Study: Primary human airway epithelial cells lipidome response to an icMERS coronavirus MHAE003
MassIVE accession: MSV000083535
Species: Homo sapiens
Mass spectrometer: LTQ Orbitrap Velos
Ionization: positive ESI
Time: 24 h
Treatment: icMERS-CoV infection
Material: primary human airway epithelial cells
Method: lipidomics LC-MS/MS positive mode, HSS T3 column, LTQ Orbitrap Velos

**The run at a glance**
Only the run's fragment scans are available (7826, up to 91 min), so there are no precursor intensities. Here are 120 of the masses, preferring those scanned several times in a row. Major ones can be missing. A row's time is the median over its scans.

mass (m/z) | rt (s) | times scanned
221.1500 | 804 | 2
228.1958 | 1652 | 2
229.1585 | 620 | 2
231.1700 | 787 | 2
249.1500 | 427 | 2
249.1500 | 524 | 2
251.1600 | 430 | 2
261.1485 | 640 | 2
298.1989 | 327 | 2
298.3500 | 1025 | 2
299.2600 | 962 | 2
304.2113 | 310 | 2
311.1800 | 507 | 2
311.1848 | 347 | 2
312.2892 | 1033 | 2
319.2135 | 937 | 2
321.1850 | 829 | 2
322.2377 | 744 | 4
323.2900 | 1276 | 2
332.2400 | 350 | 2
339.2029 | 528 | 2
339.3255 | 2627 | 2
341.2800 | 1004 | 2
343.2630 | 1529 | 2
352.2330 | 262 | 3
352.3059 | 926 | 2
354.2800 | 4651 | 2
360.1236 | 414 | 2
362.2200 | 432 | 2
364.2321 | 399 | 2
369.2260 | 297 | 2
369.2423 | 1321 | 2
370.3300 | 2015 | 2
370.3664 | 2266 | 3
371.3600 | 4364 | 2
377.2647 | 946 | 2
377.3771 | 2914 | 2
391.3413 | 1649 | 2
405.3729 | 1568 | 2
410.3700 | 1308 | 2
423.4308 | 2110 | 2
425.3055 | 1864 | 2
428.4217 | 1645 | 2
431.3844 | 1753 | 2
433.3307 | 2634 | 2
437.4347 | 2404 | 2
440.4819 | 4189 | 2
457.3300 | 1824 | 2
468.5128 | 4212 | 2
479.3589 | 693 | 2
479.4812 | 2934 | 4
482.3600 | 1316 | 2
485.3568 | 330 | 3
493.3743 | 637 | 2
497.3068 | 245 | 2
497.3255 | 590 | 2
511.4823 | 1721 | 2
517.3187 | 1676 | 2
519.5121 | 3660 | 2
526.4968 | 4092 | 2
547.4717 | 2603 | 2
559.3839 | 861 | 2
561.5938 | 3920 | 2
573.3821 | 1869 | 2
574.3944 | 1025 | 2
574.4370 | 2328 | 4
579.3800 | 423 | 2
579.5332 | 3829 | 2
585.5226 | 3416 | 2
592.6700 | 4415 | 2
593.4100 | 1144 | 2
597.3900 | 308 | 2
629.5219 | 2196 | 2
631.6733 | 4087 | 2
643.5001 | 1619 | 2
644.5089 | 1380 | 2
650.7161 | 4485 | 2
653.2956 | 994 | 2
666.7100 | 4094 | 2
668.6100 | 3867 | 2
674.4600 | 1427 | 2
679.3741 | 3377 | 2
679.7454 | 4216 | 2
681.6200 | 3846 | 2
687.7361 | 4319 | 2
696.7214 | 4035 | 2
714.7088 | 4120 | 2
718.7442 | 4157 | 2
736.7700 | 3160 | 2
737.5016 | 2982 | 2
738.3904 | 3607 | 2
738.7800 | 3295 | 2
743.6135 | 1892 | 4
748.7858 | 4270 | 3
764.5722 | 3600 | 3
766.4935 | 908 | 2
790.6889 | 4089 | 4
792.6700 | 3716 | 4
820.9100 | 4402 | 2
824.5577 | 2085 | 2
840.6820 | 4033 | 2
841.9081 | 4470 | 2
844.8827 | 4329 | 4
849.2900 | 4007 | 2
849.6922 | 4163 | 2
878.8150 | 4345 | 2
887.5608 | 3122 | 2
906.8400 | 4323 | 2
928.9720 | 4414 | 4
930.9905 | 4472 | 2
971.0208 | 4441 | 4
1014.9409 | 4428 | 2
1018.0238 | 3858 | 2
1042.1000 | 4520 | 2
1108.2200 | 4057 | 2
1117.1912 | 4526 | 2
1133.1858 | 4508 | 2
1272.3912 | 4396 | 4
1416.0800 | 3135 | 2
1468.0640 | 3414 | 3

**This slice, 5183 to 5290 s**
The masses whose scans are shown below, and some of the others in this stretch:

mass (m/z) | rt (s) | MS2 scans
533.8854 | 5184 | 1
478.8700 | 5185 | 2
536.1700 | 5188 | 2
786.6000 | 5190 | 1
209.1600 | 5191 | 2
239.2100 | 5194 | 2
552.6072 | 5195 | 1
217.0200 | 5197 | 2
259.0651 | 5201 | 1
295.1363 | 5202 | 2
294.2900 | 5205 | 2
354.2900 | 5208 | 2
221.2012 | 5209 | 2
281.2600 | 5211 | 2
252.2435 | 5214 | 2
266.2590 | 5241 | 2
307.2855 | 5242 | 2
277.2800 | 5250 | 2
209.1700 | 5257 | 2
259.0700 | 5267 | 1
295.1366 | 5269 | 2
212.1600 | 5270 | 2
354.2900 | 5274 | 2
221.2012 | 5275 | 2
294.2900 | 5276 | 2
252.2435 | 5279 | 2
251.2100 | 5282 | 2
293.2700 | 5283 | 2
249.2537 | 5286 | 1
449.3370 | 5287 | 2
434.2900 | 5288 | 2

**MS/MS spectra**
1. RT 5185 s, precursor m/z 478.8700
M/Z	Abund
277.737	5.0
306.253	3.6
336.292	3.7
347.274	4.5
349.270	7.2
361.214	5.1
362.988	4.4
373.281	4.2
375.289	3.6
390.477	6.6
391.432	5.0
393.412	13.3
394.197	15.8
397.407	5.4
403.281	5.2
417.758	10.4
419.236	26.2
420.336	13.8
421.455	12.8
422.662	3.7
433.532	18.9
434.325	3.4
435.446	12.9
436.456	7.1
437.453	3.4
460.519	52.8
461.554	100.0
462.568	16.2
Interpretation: Reads as inorganic or metal-containing ion. This scan alone may not settle the call.

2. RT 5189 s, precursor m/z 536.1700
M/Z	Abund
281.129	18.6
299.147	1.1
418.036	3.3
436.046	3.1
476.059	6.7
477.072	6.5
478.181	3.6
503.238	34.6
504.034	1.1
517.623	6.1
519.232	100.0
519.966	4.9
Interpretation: Reads as siloxane background ion. This scan alone may not settle the call.

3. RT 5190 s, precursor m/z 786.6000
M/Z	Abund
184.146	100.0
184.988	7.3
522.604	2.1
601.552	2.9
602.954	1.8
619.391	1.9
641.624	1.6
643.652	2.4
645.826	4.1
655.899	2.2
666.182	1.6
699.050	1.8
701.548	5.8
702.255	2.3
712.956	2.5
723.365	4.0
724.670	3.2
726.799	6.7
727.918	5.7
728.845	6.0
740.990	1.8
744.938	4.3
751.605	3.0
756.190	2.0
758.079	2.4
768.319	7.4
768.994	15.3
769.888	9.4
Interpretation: Tentative composition C44H85NO8P+. Likely class: Glycerophospholipids.

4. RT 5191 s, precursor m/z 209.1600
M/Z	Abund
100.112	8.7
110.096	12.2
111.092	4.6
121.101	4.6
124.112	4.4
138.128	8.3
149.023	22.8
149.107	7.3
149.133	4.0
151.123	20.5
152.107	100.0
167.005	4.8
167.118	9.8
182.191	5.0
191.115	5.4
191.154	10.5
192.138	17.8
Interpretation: No confident formula. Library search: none.

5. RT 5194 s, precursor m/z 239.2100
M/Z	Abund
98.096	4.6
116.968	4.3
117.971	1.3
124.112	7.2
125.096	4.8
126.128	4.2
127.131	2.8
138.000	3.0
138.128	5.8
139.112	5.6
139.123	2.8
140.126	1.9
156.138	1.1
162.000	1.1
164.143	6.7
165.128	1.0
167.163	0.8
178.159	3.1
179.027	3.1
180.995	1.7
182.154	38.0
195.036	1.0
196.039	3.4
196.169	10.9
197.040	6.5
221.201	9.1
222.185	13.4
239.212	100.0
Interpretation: Neutral losses: NH3 to 222.185, H2O to 221.201. C14H27N2O+; most likely C14H26N2O as [M+H]+. No structure assigned.

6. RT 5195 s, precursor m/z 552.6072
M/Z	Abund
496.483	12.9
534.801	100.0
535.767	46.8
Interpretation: Tentative composition C37H78NO+. This scan alone may not settle the call.

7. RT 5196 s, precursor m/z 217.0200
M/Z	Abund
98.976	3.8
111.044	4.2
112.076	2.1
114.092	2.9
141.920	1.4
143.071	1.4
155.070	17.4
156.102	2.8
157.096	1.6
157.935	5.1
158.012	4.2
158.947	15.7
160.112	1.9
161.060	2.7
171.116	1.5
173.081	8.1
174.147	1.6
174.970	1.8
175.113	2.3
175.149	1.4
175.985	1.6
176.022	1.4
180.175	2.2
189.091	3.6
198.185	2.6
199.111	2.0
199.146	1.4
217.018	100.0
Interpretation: No confident formula. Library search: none.

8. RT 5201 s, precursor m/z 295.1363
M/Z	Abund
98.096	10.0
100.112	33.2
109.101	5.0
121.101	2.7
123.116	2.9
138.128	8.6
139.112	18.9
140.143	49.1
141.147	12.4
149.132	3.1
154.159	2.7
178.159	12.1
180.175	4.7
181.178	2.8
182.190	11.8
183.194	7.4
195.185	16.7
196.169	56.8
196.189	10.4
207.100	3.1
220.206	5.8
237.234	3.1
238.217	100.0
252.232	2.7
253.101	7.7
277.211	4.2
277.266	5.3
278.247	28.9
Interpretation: Fragments with one fitting formula: 100.112 C6H14N+, 98.096 C6H12N+. No confident formula. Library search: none.

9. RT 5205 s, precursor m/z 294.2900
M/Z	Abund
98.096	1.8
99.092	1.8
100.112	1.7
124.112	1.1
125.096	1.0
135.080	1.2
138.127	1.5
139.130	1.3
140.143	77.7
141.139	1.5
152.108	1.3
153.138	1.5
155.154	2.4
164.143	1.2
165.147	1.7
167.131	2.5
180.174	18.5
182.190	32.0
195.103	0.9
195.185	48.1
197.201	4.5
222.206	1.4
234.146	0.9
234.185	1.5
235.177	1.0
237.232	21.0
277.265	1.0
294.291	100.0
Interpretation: C18H36N3+; most likely C18H35N3 as [M+H]+. No structure assigned.

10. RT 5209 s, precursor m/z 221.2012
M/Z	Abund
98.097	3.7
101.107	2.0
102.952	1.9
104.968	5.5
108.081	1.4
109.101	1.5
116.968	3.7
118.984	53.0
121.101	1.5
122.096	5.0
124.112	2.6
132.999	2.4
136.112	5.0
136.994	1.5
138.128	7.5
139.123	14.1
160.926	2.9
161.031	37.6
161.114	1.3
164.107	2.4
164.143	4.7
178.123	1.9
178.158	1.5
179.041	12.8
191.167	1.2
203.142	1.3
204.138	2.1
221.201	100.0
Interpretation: Tentative composition C14H25N2+. This ion alone may not settle the call.

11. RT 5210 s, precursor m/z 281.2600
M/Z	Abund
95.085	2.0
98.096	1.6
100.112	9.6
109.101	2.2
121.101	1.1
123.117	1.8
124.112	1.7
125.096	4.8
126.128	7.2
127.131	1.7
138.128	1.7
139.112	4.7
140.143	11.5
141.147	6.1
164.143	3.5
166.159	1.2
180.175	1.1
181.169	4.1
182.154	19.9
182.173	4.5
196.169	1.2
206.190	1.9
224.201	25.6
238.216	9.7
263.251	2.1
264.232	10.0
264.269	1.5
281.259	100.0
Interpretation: C17H33N2O+; most likely C17H32N2O as [M+H]+. No structure assigned.

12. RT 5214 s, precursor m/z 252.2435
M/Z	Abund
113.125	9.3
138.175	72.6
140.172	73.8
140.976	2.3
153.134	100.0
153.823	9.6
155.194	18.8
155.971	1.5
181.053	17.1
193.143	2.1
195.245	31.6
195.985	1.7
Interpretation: Composition C15H30N3+; not identified further. This scan alone may not settle the call. Some main peaks are unassigned, so the spectrum may be mixed.

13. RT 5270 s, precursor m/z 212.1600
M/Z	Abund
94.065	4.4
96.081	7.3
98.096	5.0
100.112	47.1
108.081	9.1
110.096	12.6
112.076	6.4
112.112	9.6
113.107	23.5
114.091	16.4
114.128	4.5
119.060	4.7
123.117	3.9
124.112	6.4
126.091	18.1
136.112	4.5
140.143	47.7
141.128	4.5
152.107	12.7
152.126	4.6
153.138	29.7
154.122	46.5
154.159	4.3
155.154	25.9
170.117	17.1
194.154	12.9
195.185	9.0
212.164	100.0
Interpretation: No confident formula. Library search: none.

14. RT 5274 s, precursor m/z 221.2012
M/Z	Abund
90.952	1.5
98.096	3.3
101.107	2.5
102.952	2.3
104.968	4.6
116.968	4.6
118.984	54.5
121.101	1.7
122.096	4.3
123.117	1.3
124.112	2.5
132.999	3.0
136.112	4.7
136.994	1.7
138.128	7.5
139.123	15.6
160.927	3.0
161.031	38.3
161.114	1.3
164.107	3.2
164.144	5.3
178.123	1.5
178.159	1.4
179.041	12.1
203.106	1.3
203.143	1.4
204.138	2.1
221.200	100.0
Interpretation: Tentative composition C14H25N2+. This ion alone may not settle the call.

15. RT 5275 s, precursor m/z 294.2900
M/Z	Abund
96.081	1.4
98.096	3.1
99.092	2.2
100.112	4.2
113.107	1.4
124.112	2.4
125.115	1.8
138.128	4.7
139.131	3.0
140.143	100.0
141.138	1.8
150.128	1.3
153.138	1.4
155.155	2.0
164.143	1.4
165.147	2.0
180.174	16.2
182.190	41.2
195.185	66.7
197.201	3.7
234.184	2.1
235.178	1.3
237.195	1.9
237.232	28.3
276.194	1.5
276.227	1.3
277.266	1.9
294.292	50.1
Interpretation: C18H36N3+; most likely C18H35N3 as [M+H]+. No structure assigned.

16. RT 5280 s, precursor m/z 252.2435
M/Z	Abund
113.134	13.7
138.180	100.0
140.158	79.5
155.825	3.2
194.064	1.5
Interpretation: Composition C15H30N3+; not identified further. This scan alone may not settle the call. Some main peaks are unassigned, so the spectrum may be mixed.

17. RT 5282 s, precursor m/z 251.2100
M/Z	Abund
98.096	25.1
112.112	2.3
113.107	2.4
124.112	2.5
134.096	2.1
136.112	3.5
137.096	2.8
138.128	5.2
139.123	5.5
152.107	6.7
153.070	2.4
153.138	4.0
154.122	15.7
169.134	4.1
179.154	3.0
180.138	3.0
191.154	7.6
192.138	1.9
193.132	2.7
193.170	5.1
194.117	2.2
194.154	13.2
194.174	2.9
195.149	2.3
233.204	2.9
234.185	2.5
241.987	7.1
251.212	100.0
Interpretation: Neutral losses: NH3 to 234.185. Fragments with one fitting formula: 153.138 C9H17N2+, 138.128 C9H16N+, 136.112 C9H14N+, 124.112 C8H14N+, 98.096 C6H12N+. Formula candidates: C15H27N2O+ 0.66. The first would be C15H26N2O as [M+H]+. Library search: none.

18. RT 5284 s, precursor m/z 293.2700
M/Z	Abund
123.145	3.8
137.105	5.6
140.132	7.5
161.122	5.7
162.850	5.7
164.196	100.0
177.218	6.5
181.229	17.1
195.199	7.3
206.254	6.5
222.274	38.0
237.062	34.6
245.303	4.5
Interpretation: Composition C17H33N4+; not identified further. This scan alone may not settle the call. Some main peaks are unassigned, so the spectrum may be mixed.

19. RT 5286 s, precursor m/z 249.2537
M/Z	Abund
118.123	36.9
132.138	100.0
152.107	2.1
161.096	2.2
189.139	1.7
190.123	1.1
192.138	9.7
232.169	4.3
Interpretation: Fragments with one fitting formula: 132.138 C7H18NO+, 118.123 C6H16NO+. No confident formula. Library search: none.

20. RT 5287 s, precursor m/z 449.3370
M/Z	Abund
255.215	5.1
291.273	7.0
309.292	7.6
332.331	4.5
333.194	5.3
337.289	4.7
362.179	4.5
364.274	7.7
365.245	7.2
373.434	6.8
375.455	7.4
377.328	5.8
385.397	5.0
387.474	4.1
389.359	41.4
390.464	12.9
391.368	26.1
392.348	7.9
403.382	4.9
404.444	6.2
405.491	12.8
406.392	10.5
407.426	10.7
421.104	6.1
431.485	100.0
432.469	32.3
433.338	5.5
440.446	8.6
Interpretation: Tentative composition C26H45N2O4+. This scan alone may not settle the call.

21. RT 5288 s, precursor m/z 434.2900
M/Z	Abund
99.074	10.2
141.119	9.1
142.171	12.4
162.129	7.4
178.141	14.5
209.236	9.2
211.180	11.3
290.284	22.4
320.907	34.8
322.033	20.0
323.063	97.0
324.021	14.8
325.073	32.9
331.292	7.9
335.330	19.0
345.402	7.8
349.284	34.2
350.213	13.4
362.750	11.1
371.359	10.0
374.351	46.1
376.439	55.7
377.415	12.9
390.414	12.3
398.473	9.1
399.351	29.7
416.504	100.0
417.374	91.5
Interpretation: Tentative composition C25H40NO5+. Some main peaks are unassigned, so the spectrum may be mixed.

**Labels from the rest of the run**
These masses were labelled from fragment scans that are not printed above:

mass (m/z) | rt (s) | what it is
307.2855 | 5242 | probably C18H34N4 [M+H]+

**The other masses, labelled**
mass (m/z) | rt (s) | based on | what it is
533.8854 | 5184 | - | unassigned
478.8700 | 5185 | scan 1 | probably an inorganic or metal-containing ion
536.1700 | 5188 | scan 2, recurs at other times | probably a siloxane background ion (perhaps background, or a peak's tail)
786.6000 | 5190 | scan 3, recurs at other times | tentatively C44H85NO8P+ (perhaps background, or a peak's tail)
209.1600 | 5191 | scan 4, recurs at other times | unassigned (perhaps background, or a peak's tail)
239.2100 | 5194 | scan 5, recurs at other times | probably C14H26N2O [M+H]+ (perhaps background, or a peak's tail)
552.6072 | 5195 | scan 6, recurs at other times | tentatively C37H78NO+ (perhaps background, or a peak's tail)
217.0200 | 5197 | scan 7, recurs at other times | unassigned (perhaps background, or a peak's tail)
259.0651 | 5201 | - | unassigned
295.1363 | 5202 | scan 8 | unassigned
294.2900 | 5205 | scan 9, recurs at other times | probably C18H35N3 [M+H]+ (perhaps background, or a peak's tail)
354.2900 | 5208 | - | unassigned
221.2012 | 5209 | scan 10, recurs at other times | tentatively C14H25N2+ (perhaps background, or a peak's tail)
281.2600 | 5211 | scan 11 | probably C17H32N2O [M+H]+
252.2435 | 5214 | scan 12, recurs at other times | probably C15H30N3+ (the spectrum may be mixed) (perhaps background, or a peak's tail)
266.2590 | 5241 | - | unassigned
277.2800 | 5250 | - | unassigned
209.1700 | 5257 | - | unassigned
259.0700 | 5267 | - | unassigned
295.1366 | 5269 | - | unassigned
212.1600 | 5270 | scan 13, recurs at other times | unassigned (perhaps background, or a peak's tail)
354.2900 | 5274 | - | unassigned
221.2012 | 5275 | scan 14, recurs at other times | tentatively C14H25N2+ (perhaps background, or a peak's tail)
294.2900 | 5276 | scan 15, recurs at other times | probably C18H35N3 [M+H]+ (perhaps background, or a peak's tail)
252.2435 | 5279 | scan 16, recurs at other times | probably C15H30N3+ (the spectrum may be mixed) (perhaps background, or a peak's tail)
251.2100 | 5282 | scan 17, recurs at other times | unassigned (perhaps background, or a peak's tail)
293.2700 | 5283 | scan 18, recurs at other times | probably C17H33N4+ (the spectrum may be mixed) (perhaps background, or a peak's tail)
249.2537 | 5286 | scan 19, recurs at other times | unassigned (perhaps background, or a peak's tail)
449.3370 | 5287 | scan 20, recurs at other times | tentatively C26H45N2O4+ (perhaps background, or a peak's tail)
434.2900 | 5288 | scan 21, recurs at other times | tentatively C25H40NO5+ (the spectrum may be mixed) (perhaps background, or a peak's tail)